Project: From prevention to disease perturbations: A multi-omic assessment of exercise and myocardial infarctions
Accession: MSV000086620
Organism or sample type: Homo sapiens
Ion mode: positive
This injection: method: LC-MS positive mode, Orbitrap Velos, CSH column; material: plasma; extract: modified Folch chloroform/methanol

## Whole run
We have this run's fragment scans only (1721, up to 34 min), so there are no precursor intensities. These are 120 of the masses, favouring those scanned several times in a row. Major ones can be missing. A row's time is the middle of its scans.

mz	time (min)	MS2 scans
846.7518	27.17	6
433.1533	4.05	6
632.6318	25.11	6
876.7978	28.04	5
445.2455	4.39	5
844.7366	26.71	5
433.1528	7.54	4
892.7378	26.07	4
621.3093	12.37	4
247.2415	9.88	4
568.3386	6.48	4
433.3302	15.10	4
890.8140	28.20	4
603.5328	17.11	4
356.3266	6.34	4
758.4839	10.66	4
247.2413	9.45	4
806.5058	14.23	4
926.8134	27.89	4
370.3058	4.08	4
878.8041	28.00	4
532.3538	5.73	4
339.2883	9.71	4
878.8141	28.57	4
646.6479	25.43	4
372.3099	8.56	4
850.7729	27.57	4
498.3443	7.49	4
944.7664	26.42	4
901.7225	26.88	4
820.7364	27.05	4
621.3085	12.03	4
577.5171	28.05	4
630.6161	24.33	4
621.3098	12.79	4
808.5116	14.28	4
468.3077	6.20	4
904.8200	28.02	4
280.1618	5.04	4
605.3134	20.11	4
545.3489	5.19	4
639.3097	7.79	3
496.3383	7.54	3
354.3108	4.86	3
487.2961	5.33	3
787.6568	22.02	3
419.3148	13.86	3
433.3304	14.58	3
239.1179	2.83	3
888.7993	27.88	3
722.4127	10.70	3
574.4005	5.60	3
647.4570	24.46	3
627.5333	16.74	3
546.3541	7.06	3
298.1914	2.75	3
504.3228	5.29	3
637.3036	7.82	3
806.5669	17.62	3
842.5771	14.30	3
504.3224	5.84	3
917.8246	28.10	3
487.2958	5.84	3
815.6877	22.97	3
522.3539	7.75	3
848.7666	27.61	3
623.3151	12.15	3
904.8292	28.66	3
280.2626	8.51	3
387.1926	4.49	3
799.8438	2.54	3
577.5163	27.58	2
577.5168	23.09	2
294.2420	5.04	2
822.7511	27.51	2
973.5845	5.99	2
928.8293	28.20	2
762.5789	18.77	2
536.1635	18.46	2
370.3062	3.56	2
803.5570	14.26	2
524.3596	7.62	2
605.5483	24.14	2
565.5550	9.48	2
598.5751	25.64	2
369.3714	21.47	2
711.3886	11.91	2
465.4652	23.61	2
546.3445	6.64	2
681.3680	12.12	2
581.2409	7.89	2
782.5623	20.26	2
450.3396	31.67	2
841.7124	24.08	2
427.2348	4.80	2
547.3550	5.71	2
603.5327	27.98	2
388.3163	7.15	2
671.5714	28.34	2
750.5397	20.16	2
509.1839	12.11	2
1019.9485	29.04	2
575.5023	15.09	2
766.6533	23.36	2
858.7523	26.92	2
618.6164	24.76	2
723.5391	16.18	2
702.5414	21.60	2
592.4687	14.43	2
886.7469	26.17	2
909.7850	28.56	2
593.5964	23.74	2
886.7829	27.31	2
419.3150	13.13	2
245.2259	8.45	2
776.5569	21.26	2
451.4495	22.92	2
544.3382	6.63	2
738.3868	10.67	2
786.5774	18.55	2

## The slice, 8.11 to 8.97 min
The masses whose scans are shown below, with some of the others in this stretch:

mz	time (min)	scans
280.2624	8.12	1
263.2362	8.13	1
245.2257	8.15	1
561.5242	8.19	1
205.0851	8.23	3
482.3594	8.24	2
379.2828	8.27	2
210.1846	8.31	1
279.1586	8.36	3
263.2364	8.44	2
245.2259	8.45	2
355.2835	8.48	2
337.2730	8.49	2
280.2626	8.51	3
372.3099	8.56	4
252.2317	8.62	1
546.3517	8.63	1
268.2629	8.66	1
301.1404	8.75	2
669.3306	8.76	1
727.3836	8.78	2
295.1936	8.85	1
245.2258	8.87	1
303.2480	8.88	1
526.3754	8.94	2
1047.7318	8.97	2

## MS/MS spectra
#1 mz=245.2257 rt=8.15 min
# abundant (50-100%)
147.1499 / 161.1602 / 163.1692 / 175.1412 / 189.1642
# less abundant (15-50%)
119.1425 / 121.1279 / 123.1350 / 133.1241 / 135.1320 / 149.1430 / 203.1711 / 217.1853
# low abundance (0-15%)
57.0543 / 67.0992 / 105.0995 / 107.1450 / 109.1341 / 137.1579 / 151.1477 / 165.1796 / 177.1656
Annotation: Tentative composition C18H29+. Possibly formed in the source. Some main peaks are unassigned, so the spectrum may be mixed.

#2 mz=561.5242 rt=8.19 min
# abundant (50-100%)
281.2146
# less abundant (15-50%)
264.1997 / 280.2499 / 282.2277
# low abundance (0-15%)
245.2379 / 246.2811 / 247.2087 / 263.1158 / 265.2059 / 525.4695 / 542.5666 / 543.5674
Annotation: Tentative composition C36H67N2O2+. What was isolated is the M+2 isotope of that ion.

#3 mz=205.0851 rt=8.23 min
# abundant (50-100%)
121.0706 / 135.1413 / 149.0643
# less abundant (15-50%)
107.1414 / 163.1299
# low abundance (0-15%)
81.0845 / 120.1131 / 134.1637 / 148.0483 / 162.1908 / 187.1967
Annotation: The ion is C12H13O3+. This scan alone may not settle the call. Some main peaks are unassigned, so the spectrum may be mixed.

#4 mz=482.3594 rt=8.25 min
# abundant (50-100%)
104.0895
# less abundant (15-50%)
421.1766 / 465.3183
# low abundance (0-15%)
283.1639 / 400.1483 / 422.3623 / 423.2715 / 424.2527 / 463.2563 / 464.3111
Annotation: The ion is C24H53NO6P+. This scan alone may not settle the call. Some main peaks are unassigned, so the spectrum may be mixed.

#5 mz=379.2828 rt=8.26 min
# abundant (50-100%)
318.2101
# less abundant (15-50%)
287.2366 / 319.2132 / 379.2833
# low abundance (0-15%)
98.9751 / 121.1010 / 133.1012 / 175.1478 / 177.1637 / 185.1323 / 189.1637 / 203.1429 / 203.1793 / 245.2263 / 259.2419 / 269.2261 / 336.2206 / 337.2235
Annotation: Assigned ions: 287.2366 C20H31O+, 269.2261 C20H29+. The ion is C23H39O4+.

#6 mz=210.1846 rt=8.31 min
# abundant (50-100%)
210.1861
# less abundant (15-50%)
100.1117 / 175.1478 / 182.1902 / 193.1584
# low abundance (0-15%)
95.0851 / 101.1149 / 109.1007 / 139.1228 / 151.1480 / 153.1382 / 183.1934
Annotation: Peaks explained: 193.1584 C13H21O+, 175.1478 C13H19+, 100.1117 C6H14N+. The ion is C13H24NO+.

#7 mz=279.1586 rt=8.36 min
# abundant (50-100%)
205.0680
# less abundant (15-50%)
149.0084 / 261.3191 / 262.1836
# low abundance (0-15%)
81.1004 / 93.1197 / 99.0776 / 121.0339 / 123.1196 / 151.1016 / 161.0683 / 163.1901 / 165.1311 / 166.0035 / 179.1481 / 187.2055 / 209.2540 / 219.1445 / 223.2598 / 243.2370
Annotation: The ion is C16H23O4+. This scan alone may not settle the call. Some main peaks are unassigned, so the spectrum may be mixed.

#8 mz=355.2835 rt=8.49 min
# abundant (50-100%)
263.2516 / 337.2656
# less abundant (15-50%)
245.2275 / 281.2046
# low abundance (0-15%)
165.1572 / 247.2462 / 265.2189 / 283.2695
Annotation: The ion is C21H39O4+. This scan alone may not settle the call. Some main peaks are unassigned, so the spectrum may be mixed.

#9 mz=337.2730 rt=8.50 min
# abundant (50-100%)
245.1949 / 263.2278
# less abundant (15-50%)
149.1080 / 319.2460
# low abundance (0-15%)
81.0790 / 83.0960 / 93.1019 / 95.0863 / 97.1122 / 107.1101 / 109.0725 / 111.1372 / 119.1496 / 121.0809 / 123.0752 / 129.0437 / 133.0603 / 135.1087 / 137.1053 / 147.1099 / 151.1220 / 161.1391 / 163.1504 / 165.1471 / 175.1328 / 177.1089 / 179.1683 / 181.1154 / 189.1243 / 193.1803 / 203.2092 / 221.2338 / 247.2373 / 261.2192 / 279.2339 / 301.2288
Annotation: Assigned ions: 175.1328 C9H19O3+, 95.0863 C7H11+. Tentative composition C21H37O3+. Some main peaks are unassigned, so the spectrum may be mixed.

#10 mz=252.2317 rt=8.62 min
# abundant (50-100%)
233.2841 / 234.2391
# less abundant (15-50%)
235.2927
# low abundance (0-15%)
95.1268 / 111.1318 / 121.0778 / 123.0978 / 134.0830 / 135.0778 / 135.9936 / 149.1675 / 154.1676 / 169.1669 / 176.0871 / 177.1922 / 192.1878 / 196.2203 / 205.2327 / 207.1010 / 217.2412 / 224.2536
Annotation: Tentative composition C16H30NO+. This scan alone may not settle the call.

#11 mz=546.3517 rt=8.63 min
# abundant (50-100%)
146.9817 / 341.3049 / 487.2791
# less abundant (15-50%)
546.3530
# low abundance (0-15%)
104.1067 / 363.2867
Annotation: Assigned product ions: 487.2791 C23H45NaO7P+, 146.9817 C2H5NaO4P+. Likely the lipid LPC 18:0 (C26H54NO7P, [M+Na]+).

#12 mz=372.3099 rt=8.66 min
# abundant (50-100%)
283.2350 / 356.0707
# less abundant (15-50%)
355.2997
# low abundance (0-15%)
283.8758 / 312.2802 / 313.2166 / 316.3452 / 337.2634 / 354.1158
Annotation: Tentative composition C21H42NO4+. Some main peaks are unassigned, so the spectrum may be mixed.

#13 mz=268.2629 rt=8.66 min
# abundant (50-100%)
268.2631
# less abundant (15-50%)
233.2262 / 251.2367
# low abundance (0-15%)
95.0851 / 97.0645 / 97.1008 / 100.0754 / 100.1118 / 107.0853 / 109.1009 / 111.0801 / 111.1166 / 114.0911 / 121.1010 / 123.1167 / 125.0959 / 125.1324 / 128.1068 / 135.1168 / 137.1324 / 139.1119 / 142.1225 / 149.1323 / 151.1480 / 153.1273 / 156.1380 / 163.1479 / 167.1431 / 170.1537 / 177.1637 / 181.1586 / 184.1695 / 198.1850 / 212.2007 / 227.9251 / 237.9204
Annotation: Peaks explained: 251.2367 C17H31O+, 233.2262 C17H29+, 114.0911 C6H12NO+, 97.1008 C7H13+. Tentatively the lipid FA 17:1 amide (C17H33NO, [M+H]+).

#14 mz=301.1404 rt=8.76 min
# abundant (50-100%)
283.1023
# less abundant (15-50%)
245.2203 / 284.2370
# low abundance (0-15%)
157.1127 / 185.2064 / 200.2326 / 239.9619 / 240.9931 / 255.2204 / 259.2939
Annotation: The ion is C16H22NaO4+. Another ion of the same compound would help confirm this.

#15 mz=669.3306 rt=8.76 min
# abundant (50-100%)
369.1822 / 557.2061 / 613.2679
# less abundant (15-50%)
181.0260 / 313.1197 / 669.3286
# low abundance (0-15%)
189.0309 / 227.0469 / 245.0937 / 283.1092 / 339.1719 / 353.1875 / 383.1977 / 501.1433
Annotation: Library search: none. Tentative formulas, best first: C41H46N2NaO5+, score 0.09. Neutral losses: C4H8 to 613.2679.

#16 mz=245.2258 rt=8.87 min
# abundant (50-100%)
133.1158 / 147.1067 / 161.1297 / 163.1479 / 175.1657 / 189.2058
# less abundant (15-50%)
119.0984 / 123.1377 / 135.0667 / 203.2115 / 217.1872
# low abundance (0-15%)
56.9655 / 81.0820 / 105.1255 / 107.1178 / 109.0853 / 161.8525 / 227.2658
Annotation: Tentative composition C18H29+. Possibly formed in the source. Some main peaks are unassigned, so the spectrum may be mixed.

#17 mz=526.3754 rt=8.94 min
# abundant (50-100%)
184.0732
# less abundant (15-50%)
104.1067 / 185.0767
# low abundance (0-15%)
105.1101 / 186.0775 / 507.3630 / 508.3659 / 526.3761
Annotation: The ion is C26H55NO7P+. What was isolated is the M+2 isotope of that ion.

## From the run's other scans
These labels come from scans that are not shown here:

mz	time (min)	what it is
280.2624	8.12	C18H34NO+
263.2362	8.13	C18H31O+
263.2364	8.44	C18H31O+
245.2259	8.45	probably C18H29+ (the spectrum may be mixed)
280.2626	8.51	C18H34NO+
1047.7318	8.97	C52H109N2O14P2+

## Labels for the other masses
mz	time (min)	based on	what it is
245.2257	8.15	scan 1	tentatively C18H29+ (the spectrum may be mixed)
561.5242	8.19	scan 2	perhaps an isotope peak of C36H67N2O2+
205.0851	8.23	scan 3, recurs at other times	probably C12H13O3+ (the spectrum may be mixed) (perhaps background, or a peak's tail)
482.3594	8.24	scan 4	probably C24H53NO6P+ (the spectrum may be mixed)
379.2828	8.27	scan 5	probably C23H39O4+
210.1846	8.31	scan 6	C13H24NO+
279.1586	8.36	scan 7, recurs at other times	probably C16H23O4+ (the spectrum may be mixed) (perhaps background, or a peak's tail)
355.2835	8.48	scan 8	probably C21H39O4+ (the spectrum may be mixed)
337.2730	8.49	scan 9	tentatively C21H37O3+ (the spectrum may be mixed)
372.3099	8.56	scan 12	tentatively C21H42NO4+ (the spectrum may be mixed)
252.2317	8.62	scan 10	tentatively C16H30NO+
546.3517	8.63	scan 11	likely LPC 18:0, C26H54NO7P [M+Na]+
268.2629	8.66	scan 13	tentatively FA 17:1 amide, C17H33NO [M+H]+, usually a lab contaminant
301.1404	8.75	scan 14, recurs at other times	probably C16H22NaO4+ (perhaps background, or a peak's tail)
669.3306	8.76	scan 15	unknown
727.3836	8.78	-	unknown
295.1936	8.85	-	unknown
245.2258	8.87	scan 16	tentatively C18H29+ (the spectrum may be mixed)
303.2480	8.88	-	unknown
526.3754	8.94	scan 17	perhaps an isotope peak of C26H55NO7P+